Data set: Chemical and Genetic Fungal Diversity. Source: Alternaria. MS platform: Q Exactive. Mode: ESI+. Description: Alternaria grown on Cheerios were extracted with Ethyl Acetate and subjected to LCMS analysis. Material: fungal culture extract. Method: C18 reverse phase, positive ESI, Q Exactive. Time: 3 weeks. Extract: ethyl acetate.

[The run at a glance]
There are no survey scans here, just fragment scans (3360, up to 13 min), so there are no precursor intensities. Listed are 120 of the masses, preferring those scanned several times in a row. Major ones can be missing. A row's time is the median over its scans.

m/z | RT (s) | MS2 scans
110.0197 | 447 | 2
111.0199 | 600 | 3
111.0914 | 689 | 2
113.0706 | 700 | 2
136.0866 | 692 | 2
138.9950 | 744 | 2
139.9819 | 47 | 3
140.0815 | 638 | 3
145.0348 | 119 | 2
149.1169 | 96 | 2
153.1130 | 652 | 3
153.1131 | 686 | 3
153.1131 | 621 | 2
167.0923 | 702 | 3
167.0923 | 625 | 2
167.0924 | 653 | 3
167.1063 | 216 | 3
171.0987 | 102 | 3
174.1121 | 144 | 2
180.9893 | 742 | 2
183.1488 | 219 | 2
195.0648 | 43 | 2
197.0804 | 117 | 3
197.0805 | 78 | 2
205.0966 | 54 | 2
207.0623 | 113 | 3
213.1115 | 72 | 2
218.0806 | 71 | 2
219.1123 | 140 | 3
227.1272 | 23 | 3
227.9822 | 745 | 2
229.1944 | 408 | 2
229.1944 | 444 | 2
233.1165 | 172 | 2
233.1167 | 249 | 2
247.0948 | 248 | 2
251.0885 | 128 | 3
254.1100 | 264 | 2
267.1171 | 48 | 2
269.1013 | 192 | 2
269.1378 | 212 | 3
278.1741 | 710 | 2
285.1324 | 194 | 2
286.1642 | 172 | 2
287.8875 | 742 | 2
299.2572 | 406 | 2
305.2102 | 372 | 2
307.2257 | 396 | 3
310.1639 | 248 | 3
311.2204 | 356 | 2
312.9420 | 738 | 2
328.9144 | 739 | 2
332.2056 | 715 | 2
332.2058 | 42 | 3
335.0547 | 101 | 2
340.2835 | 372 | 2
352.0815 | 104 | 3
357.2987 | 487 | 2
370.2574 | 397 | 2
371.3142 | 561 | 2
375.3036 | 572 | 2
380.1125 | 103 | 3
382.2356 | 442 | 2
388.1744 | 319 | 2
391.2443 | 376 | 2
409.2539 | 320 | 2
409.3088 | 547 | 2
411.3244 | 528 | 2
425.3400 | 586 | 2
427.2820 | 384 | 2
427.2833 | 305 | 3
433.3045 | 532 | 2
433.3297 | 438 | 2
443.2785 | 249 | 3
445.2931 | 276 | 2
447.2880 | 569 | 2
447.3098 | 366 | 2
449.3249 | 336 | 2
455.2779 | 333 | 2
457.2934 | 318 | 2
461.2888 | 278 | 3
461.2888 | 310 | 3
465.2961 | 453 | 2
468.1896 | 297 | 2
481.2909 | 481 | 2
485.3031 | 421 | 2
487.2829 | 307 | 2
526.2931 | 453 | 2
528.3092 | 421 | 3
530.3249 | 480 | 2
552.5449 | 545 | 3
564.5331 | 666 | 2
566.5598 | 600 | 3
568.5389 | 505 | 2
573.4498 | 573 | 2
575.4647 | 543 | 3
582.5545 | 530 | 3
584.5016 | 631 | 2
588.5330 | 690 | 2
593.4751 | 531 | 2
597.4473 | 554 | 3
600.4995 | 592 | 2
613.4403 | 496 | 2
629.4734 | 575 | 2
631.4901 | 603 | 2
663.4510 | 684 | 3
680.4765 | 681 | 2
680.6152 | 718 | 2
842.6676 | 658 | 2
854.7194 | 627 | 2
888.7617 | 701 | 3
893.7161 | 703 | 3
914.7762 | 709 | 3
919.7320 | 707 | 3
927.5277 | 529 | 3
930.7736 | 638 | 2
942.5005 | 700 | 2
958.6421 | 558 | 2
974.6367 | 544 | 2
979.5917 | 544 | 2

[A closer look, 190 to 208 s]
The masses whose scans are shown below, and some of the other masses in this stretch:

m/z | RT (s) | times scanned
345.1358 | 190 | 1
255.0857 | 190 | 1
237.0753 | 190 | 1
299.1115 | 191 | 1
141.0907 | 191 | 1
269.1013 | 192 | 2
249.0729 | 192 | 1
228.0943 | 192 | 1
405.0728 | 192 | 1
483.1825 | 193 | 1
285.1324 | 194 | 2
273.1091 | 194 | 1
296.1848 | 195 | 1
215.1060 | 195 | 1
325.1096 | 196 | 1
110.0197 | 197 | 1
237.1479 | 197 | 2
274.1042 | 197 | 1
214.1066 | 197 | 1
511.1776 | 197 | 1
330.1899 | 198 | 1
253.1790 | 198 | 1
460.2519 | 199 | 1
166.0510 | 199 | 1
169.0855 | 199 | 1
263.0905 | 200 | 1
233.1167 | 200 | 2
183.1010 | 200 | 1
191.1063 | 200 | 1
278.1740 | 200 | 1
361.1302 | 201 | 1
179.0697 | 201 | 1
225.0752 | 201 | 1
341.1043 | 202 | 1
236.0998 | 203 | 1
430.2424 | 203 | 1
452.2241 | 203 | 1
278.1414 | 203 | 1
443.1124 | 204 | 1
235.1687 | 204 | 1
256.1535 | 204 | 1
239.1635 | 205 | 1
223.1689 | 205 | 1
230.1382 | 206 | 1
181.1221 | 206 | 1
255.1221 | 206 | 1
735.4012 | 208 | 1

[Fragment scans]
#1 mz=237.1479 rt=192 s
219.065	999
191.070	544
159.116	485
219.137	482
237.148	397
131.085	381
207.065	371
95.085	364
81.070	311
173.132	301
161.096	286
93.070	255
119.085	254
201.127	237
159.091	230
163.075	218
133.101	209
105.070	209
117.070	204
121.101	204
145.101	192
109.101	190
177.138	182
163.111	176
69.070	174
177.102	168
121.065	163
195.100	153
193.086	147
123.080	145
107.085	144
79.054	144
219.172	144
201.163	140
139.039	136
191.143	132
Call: The ion is C14H21O3+. (p = 1.00).
Fragment ions: 237.148 C14H21O3+ (precursor) | 219.137 C14H19O2+ (loss of H2O) | 201.127 C14H17O+ (loss of 2 H2O) | 193.086 C11H13O3+ (loss of C3H8) | 191.143 C13H19O+ (loss of CH2O2) | 173.132 C13H17+ (loss of CH2O2 + H2O) | 163.111 C11H15O+ (loss of C3H6O2) | 163.075 C10H11O2+ (loss of C4H10O) | 161.096 C11H13O+ (loss of C3H8O2) | 159.116 C12H15+ (loss of C2H6O3) | 145.101 C11H13+ (loss of C3H8O3) | 139.039 C7H7O3+ (loss of C7H14) | 133.101 C10H13+ | 131.085 C10H11+ | 123.080 C8H11O+ | 121.065 C8H9O+ | 119.085 C9H11+ | 117.070 C9H9+ | 109.101 C8H13+ | 107.085 C8H11+ | 105.070 C8H9+ | 95.085 C7H11+ | 93.070 C7H9+ | 81.070 C6H9+ | 79.054 C6H7+ | 69.070 C5H9+

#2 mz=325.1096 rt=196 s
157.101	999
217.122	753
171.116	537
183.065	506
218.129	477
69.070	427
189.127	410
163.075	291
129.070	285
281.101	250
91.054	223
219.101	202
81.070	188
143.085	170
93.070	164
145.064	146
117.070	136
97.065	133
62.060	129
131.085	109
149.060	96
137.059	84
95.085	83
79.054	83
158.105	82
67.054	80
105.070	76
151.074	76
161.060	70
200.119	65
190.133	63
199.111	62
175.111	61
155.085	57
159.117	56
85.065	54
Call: Small ions: 171.116 C13H15+, 159.117 C12H15+, 157.101 C12H13+, 155.085 C12H11+, 143.085 C11H11+, 131.085 C10H11+, 129.070 C10H9+, 117.070 C9H9+, 105.070 C8H9+, 97.065 C6H9O+, 95.085 C7H11+, 93.070 C7H9+, 91.054 C7H7+, 85.065 C5H9O+, 81.070 C6H9+, 79.054 C6H7+, 69.070 C5H9+, 67.054 C5H7+, 62.060 C2H8NO+. Formula: undetermined. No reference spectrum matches.

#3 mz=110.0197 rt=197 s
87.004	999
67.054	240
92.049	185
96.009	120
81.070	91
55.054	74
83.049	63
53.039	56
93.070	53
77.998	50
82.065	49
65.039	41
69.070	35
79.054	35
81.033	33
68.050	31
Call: Formula: undetermined. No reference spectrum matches.

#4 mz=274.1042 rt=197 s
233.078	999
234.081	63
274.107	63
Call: Ion C13H17NNaO4+, likely [M+Na]+ of C13H17NO4; structure open. A better scan would help confirm this. (p = 0.86).
Fragment ions: 274.107 C13H17NNaO4+ (precursor) | 233.078 C11H14NaO4+ (loss of C2H3N)

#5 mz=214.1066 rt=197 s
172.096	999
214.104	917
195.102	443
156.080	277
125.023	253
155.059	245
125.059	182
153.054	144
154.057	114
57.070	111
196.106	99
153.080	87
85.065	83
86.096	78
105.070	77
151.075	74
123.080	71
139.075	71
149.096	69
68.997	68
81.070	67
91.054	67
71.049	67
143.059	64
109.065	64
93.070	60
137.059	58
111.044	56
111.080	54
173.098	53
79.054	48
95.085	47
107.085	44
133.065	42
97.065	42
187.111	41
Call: Tentative composition C10H16NO4+. (p = 0.78).
Fragment ions: 214.104 C10H16NO4+ (precursor) | 172.096 C8H14NO3+ (loss of C2H2O) | 153.054 C8H9O3+ (loss of C2H7NO) | 151.075 C9H11O2+ (loss of CH5NO2) | 139.075 C8H11O2+ (loss of C2H5NO2) | 137.059 C8H9O2+ (loss of C2H7NO2) | 133.065 C9H9O+ | 125.059 C7H9O2+ (loss of C3H7NO2) | 125.023 C6H5O3+ (loss of C4H11NO) | 123.080 C8H11O+ (loss of C2H5NO3) | 111.080 C7H11O+ | 111.044 C6H7O2+ | 109.065 C7H9O+ | 107.085 C8H11+ | 105.070 C8H9+ | 97.065 C6H9O+ | 95.085 C7H11+ | 93.070 C7H9+ | 91.054 C7H7+ | 86.096 C5H12N+ | 85.065 C5H9O+ | 81.070 C6H9+ | 79.054 C6H7+ | 71.049 C4H7O+ | 68.997 C3HO2+ | 57.070 C4H9+

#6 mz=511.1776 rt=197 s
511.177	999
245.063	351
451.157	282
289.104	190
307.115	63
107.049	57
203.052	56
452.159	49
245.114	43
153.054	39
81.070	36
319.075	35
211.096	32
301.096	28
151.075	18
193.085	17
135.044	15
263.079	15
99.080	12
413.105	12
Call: Ion C22H32NaO12+, likely [M+Na]+ of C22H32O12; structure open. (p = 0.98).
Fragment ions: 511.177 C22H32NaO12+ (precursor) | 451.157 C20H28NaO10+ (loss of C2H4O2) | 307.115 C14H20NaO6+ | 289.104 C14H18NaO5+ | 245.114 C13H18NaO3+ | 245.063 C8H14NaO7+ | 211.096 C11H15O4+ | 203.052 C6H12NaO6+ | 193.085 C11H13O3+ | 153.054 C8H9O3+ | 151.075 C9H11O2+ | 135.044 C8H7O2+ | 107.049 C7H7O+ | 81.070 C6H9+

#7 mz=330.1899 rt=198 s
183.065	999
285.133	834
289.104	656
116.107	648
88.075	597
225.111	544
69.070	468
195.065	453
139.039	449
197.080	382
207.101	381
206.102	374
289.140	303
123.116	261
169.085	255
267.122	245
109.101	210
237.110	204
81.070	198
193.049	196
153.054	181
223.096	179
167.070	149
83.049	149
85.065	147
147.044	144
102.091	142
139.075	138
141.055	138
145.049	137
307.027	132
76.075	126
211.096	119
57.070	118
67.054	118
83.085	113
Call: The ion is C16H28NO6+. (p = 1.00).
Fragment ions: 285.133 C14H21O6+ (loss of C2H7N) | 267.122 C14H19O5+ | 225.111 C12H17O4+ | 211.096 C11H15O4+ | 206.102 C8H16NO5+ | 197.080 C10H13O4+ | 183.065 C9H11O4+ | 169.085 C9H13O3+ | 167.070 C9H11O3+ | 153.054 C8H9O3+ | 147.044 C9H7O2+ | 145.049 C6H9O4+ | 141.055 C7H9O3+ | 139.075 C8H11O2+ | 139.039 C7H7O3+ | 123.116 C9H15+ | 109.101 C8H13+ | 85.065 C5H9O+ | 83.085 C6H11+ | 83.049 C5H7O+ | 81.070 C6H9+ | 69.070 C5H9+ | 67.054 C5H7+ | 57.070 C4H9+

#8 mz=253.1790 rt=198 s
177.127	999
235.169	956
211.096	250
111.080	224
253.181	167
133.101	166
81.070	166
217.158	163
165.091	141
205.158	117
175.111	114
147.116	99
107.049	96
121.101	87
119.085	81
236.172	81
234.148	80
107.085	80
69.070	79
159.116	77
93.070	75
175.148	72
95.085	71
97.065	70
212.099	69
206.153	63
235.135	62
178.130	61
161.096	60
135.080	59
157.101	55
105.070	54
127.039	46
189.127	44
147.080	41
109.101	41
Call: Ion C15H25O3+, likely [M+H]+ of C15H24O3; structure open. (p = 0.96).
Fragment ions: 253.181 C15H25O3+ (precursor) | 235.169 C15H23O2+ (loss of H2O) | 217.158 C15H21O+ (loss of 2 H2O) | 205.158 C14H21O+ (loss of CH4O2) | 189.127 C13H17O+ | 177.127 C12H17O+ (loss of C3H8O2) | 175.148 C13H19+ (loss of C2H6O3) | 175.111 C12H15O+ | 165.091 C10H13O2+ (loss of C5H12O) | 159.116 C12H15+ | 157.101 C12H13+ | 147.116 C11H15+ | 135.080 C9H11O+ | 133.101 C10H13+ | 127.039 C6H7O3+ | 119.085 C9H11+ | 111.080 C7H11O+ | 109.101 C8H13+ | 107.085 C8H11+ | 107.049 C7H7O+ | 105.070 C8H9+ | 97.065 C6H9O+ | 95.085 C7H11+ | 93.070 C7H9+ | 81.070 C6H9+ | 69.070 C5H9+

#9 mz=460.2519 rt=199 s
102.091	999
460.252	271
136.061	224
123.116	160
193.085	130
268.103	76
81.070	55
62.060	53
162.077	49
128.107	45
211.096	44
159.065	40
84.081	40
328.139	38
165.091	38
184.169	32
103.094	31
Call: Tentative composition C22H38NO9+. A better scan would help confirm this. (p = 0.64).
Candidates for C22H37NO9 [M+H]+, with the chance of each: COC(=O)CCC(=O)OCCOC(=O)CCC(=O)OCCN1C(C)(C)CC(O)CC1(C)C (in silico): 10% | something else: 90%
Fragment ions: 460.252 C22H38NO9+ (precursor) | 211.096 C11H15O4+ | 193.085 C11H13O3+ | 159.065 C7H11O4+ | 128.107 C7H14NO+ | 123.116 C9H15+ | 102.091 C5H12NO+ | 84.081 C5H10N+ | 81.070 C6H9+ | 62.060 C2H8NO+

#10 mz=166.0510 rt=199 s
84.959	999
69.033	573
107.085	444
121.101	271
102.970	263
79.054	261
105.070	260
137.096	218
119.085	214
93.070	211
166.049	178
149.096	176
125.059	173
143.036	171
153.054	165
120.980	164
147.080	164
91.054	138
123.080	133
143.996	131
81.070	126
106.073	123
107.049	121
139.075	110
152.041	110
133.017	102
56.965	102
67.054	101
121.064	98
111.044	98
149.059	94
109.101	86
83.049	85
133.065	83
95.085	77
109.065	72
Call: Small ions: 111.044 C6H7O2+, 107.049 C7H7O+, 91.054 C7H7+, 83.049 C5H7O+, 79.054 C6H7+, 69.033 C4H5O+, 67.054 C5H7+. Formula: undetermined. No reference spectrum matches.

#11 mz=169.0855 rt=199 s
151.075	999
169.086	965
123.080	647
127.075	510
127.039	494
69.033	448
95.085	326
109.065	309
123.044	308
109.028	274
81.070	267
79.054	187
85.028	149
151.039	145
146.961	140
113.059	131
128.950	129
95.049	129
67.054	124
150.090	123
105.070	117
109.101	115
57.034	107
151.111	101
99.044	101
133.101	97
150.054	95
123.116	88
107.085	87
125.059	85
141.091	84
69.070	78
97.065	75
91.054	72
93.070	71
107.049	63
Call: The ion is C9H13O3+. (p = 1.00).
Fragment ions: 169.086 C9H13O3+ (precursor) | 151.075 C9H11O2+ (loss of H2O) | 141.091 C8H13O2+ (loss of CO) | 127.075 C7H11O2+ (loss of C2H2O) | 127.039 C6H7O3+ (loss of C3H6) | 125.059 C7H9O2+ (loss of C2H4O) | 123.080 C8H11O+ (loss of CH2O2) | 123.044 C7H7O2+ (loss of C2H6O) | 113.059 C6H9O2+ (loss of C3H4O) | 109.065 C7H9O+ (loss of C2H4O2) | 109.028 C6H5O2+ (loss of C3H8O) | 107.085 C8H11+ (loss of CH2O3) | 107.049 C7H7O+ (loss of C2H6O2) | 105.070 C8H9+ (loss of CH2O2 + H2O) | 99.044 C5H7O2+ (loss of C4H6O) | 97.065 C6H9O+ (loss of C3H4O2) | 95.085 C7H11+ (loss of C2H2O3) | 95.049 C6H7O+ (loss of C3H6O2) | 93.070 C7H9+ (loss of C2H4O3) | 91.054 C7H7+ (loss of C2H6O3) | 85.028 C4H5O2+ (loss of C5H8O) | 81.070 C6H9+ (loss of C3H4O3) | 79.054 C6H7+ (loss of C3H6O3) | 69.070 C5H9+ | 69.033 C4H5O+ | 67.054 C5H7+ | 57.034 C3H5O+

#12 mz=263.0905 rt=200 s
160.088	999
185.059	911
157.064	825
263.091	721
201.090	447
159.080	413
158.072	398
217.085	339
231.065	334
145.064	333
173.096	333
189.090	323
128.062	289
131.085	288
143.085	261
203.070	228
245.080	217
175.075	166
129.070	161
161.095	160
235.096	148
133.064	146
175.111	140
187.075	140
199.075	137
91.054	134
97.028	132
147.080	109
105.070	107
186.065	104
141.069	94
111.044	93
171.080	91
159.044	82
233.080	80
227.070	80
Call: The ion is C14H15O5+. (p = 0.99).
Candidates for C14H14O5 [M+H]+, with the chance of each: COc1cc(C)c2c(c1)C1OC(=O)CC1(C)OC2=O: 6% | COC(=O)C12CC(=O)OC1c1cc(OC)ccc1C2: 5% | CC=C1C(=O)OC23C=CC4C(OC)=COC(OC12)C43 (in silico): 5% | COC(=O)C1=CC2C=C(C)C1C1(CCC(=O)O1)C2=O: 3% | something else: 81%
Fragment ions: 263.091 C14H15O5+ (precursor) | 245.080 C14H13O4+ (loss of H2O) | 235.096 C13H15O4+ (loss of CO) | 233.080 C13H13O4+ (loss of CH2O) | 231.065 C13H11O4+ (loss of CH4O) | 227.070 C14H11O3+ (loss of 2 H2O) | 217.085 C13H13O3+ (loss of CH2O2) | 203.070 C12H11O3+ (loss of C2H4O2) | 201.090 C13H13O2+ (loss of CH2O3) | 199.075 C13H11O2+ (loss of CH2O2 + H2O) | 189.090 C12H13O2+ (loss of C2H2O3) | 187.075 C12H11O2+ (loss of C2H4O3) | 185.059 C12H9O2+ (loss of C2H6O3) | 175.111 C12H15O+ (loss of C2O4) | 175.075 C11H11O2+ (loss of C3H4O3) | 173.096 C12H13O+ (loss of C2H2O4) | 171.080 C12H11O+ (loss of C2H4O4) | 161.095 C11H13O+ | 160.088 C11H12O+• | 159.080 C11H11O+ | 159.044 C10H7O2+ | 158.072 C11H10O+• | 157.064 C11H9O+ | 147.080 C10H11O+ | 145.064 C10H9O+ | 143.085 C11H11+ | 141.069 C11H9+ | 133.064 C9H9O+ | 131.085 C10H11+ | 129.070 C10H9+ | 128.062 C10H8+• | 111.044 C6H7O2+ | 105.070 C8H9+ | 97.028 C5H5O2+ | 91.054 C7H7+

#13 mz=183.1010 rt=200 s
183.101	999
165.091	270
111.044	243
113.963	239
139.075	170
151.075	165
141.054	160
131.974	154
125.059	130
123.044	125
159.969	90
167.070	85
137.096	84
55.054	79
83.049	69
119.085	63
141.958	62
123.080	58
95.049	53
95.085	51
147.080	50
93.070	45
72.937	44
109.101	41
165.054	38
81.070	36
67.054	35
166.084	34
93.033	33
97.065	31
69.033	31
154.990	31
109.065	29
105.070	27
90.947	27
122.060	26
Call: Ion C10H15O3+, likely [M+H]+ of C10H14O3; structure open. (p = 0.86).
Fragment ions: 183.101 C10H15O3+ (precursor) | 167.070 C9H11O3+ (loss of CH4) | 165.091 C10H13O2+ (loss of H2O) | 151.075 C9H11O2+ (loss of CH4O) | 147.080 C10H11O+ (loss of 2 H2O) | 141.054 C7H9O3+ (loss of C3H6) | 139.075 C8H11O2+ (loss of C2H4O) | 137.096 C9H13O+ (loss of CH2O2) | 125.059 C7H9O2+ (loss of C3H6O) | 123.080 C8H11O+ (loss of C2H4O2) | 123.044 C7H7O2+ (loss of C3H8O) | 119.085 C9H11+ (loss of CH2O2 + H2O) | 111.044 C6H7O2+ (loss of C4H8O) | 109.101 C8H13+ (loss of C2H2O3) | 109.065 C7H9O+ (loss of C3H6O2) | 105.070 C8H9+ (loss of C2H6O3) | 97.065 C6H9O+ (loss of C4H6O2) | 95.085 C7H11+ (loss of C3H4O3) | 95.049 C6H7O+ (loss of C4H8O2) | 93.070 C7H9+ (loss of C3H6O3) | 93.033 C6H5O+ (loss of C4H10O2) | 83.049 C5H7O+ | 81.070 C6H9+ | 69.033 C4H5O+ | 67.054 C5H7+ | 55.054 C4H7+

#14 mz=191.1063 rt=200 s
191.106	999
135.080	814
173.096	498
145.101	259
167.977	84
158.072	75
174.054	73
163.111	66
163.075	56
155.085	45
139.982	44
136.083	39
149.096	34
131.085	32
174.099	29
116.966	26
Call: The ion is C12H15O2+. (p = 1.00).
Fragment ions: 191.106 C12H15O2+ (precursor) | 173.096 C12H13O+ (loss of H2O) | 163.111 C11H15O+ (loss of CO) | 163.075 C10H11O2+ (loss of C2H4) | 155.085 C12H11+ (loss of 2 H2O) | 149.096 C10H13O+ (loss of C2H2O) | 145.101 C11H13+ (loss of CH2O2) | 135.080 C9H11O+ (loss of C3H4O)

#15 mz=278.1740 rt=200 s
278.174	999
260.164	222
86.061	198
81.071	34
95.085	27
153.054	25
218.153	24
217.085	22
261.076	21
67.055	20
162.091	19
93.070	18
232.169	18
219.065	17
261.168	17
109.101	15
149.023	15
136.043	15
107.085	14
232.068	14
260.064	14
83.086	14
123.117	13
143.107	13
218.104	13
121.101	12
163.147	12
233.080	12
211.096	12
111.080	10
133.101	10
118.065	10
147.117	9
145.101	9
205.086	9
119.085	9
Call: Ion C16H24NO3+, likely [M+H]+ of C16H23NO3; structure open. (p = 0.73).
Fragment ions: 278.174 C16H24NO3+ (precursor) | 260.164 C16H22NO2+ (loss of H2O) | 232.169 C15H22NO+ (loss of CH2O2) | 218.153 C14H20NO+ (loss of C2H4O2) | 205.086 C12H13O3+ (loss of C4H11N) | 163.147 C12H19+ | 162.091 C10H12NO+ | 153.054 C8H9O3+ | 149.023 C8H5O3+ | 147.117 C11H15+ | 145.101 C11H13+ | 143.107 C8H15O2+ | 133.101 C10H13+ | 123.117 C9H15+ | 119.085 C9H11+ | 118.065 C8H8N+ | 111.080 C7H11O+ | 109.101 C8H13+ | 107.085 C8H11+ | 95.085 C7H11+ | 93.070 C7H9+ | 86.061 C4H8NO+ | 83.086 C6H11+ | 81.071 C6H9+

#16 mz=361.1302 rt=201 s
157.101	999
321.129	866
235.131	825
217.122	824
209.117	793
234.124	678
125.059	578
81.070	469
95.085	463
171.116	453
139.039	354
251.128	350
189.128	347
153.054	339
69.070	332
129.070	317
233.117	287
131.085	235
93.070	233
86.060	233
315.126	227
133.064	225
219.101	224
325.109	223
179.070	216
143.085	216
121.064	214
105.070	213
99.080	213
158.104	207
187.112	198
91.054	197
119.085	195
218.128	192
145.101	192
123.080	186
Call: Precursor loses 2 H2O to 325.109. Small ions: 171.116 C13H15+, 157.101 C12H13+, 153.054 C8H9O3+, 145.101 C11H13+, 143.085 C11H11+, 139.039 C7H7O3+, 131.085 C10H11+, 129.070 C10H9+, 125.059 C7H9O2+, 123.080 C8H11O+, 121.064 C8H9O+, 119.085 C9H11+, 105.070 C8H9+, 99.080 C6H11O+, 95.085 C7H11+, 93.070 C7H9+, 91.054 C7H7+, 86.060 C4H8NO+, 81.070 C6H9+, 69.070 C5H9+. Formula: undetermined. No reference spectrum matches.

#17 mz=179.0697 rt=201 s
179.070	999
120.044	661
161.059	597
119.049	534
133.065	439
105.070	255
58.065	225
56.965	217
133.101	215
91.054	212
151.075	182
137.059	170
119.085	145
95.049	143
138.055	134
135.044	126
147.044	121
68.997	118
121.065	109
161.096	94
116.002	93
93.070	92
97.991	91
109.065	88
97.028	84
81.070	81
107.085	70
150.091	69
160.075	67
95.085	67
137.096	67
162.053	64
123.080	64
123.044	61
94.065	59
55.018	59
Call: Ion C10H11O3+, likely [M+H]+ of C10H10O3; structure open. (p = 0.86).
Fragment ions: 179.070 C10H11O3+ (precursor) | 161.059 C10H9O2+ (loss of H2O) | 151.075 C9H11O2+ (loss of CO) | 147.044 C9H7O2+ (loss of CH4O) | 137.059 C8H9O2+ (loss of C2H2O) | 135.044 C8H7O2+ (loss of C2H4O) | 133.065 C9H9O+ (loss of CH2O2) | 123.080 C8H11O+ (loss of C2O2) | 123.044 C7H7O2+ (loss of C3H4O) | 121.065 C8H9O+ (loss of C2H2O2) | 119.049 C8H7O+ (loss of C2H4O2) | 109.065 C7H9O+ (loss of C3H2O2) | 107.085 C8H11+ (loss of C2O3) | 105.070 C8H9+ (loss of C2H2O3) | 97.028 C5H5O2+ (loss of C5H6O) | 95.085 C7H11+ (loss of C3O3) | 95.049 C6H7O+ (loss of C4H4O2) | 93.070 C7H9+ (loss of C3H2O3) | 91.054 C7H7+ (loss of C3H4O3) | 81.070 C6H9+ (loss of C4H2O3) | 68.997 C3HO2+ | 55.018 C3H3O+

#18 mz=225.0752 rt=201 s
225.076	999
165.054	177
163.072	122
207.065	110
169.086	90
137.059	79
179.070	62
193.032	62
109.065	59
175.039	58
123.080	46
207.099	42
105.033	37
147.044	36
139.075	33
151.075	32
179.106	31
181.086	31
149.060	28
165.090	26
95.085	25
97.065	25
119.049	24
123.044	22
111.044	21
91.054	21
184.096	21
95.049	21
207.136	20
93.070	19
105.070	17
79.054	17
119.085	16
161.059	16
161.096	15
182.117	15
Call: Ion C11H13O5+, likely [M+H]+ of C11H12O5; structure open. (p = 0.83).
Fragment ions: 225.076 C11H13O5+ (precursor) | 207.065 C11H11O4+ (loss of H2O) | 181.086 C10H13O3+ (loss of CO2) | 179.070 C10H11O3+ (loss of CH2O2) | 175.039 C10H7O3+ | 169.086 C9H13O3+ (loss of C2O2) | 165.054 C9H9O3+ (loss of C2H4O2) | 161.059 C10H9O2+ (loss of CH2O2 + H2O) | 151.075 C9H11O2+ (loss of C2H2O3) | 149.060 C9H9O2+ (loss of C2H4O3) | 147.044 C9H7O2+ (loss of C2H6O3) | 139.075 C8H11O2+ (loss of C3H2O3) | 137.059 C8H9O2+ (loss of C3H4O3) | 123.080 C8H11O+ | 123.044 C7H7O2+ | 119.085 C9H11+ | 119.049 C8H7O+ | 111.044 C6H7O2+ | 109.065 C7H9O+ | 105.070 C8H9+ | 105.033 C7H5O+ | 97.065 C6H9O+ | 95.085 C7H11+ | 95.049 C6H7O+ | 93.070 C7H9+ | 91.054 C7H7+ | 79.054 C6H7+

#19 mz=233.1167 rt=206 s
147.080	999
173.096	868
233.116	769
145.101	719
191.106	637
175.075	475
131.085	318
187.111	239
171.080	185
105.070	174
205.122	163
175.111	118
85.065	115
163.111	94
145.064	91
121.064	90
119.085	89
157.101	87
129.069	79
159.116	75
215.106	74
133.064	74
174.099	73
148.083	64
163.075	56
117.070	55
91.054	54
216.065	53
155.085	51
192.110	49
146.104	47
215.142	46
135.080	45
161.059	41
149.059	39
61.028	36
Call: The ion is C14H17O3+. (p = 1.00).
Fragment ions: 233.116 C14H17O3+ (precursor) | 215.106 C14H15O2+ (loss of H2O) | 205.122 C13H17O2+ (loss of CO) | 191.106 C12H15O2+ (loss of C2H2O) | 187.111 C13H15O+ (loss of CH2O2) | 175.111 C12H15O+ (loss of C2H2O2) | 175.075 C11H11O2+ (loss of C3H6O) | 173.096 C12H13O+ (loss of C2H4O2) | 171.080 C12H11O+ (loss of C2H6O2) | 163.111 C11H15O+ (loss of C3H2O2) | 163.075 C10H11O2+ (loss of C4H6O) | 161.059 C10H9O2+ (loss of C4H8O) | 159.116 C12H15+ (loss of C2H2O3) | 157.101 C12H13+ (loss of C2H4O3) | 155.085 C12H11+ (loss of C2H6O3) | 147.080 C10H11O+ (loss of C4H6O2) | 145.101 C11H13+ (loss of C3H4O3) | 145.064 C10H9O+ (loss of C4H8O2) | 135.080 C9H11O+ (loss of C5H6O2) | 133.064 C9H9O+ | 131.085 C10H11+ | 129.069 C10H9+ | 121.064 C8H9O+ | 119.085 C9H11+ | 117.070 C9H9+ | 105.070 C8H9+ | 91.054 C7H7+ | 85.065 C5H9O+

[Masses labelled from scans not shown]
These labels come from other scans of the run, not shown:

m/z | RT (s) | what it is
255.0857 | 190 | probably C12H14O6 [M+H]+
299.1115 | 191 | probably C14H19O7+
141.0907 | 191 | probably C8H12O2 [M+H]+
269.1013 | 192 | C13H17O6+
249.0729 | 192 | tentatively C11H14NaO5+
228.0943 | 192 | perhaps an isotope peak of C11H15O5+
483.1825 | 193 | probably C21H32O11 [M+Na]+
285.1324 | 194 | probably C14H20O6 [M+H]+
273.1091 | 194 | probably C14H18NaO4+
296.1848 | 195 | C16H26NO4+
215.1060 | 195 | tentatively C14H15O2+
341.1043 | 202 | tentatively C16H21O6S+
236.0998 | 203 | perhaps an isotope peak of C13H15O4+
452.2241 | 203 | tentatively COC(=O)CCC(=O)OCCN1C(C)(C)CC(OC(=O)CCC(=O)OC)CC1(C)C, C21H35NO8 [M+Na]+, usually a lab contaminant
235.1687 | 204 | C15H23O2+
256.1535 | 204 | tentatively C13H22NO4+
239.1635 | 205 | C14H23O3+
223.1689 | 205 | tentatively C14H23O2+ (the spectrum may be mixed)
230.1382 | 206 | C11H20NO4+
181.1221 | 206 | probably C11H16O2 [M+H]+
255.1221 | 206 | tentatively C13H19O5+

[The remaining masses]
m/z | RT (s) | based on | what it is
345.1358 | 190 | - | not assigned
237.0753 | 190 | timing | probably [M+H-H2O]+ of the molecule that gives 255.0857 (C12H14O6)
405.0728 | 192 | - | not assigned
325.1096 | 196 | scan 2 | not assigned
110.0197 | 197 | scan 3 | not assigned
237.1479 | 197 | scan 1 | C14H21O3+
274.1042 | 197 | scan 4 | probably C13H17NO4 [M+Na]+
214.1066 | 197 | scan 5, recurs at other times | tentatively C10H16NO4+ (perhaps background, or a peak's tail)
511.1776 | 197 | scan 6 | probably C22H32O12 [M+Na]+
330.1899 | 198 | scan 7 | C16H28NO6+
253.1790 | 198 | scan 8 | probably C15H24O3 [M+H]+
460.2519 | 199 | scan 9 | tentatively C22H38NO9+
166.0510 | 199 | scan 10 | not assigned
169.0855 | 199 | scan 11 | C9H13O3+
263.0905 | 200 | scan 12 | C14H15O5+
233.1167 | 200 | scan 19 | C14H17O3+
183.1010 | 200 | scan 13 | probably C10H14O3 [M+H]+
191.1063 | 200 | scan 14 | C12H15O2+
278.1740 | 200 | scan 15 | probably C16H23NO3 [M+H]+
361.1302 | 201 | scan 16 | not assigned
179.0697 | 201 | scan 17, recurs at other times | probably C10H10O3 [M+H]+ (perhaps background, or a peak's tail)
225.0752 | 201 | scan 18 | probably C11H12O5 [M+H]+
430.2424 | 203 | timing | probably [M+H]+ of the molecule that gives 452.2241 (C21H35NO8), usually a lab contaminant
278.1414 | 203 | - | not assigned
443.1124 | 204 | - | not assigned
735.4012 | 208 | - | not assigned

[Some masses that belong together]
- At 190 s, 2 masses probably come from one molecule, C12H14O6: 255.0857 [M+H]+ and 237.0753 [M+H-H2O]+.
- At 203 s, 2 masses probably come from one molecule, tentatively COC(=O)CCC(=O)OCCN1C(C)(C)CC(OC(=O)CCC(=O)OC)CC1(C)C (C21H35NO8), usually a lab contaminant: 452.2241 [M+Na]+ and 430.2424 [M+H]+.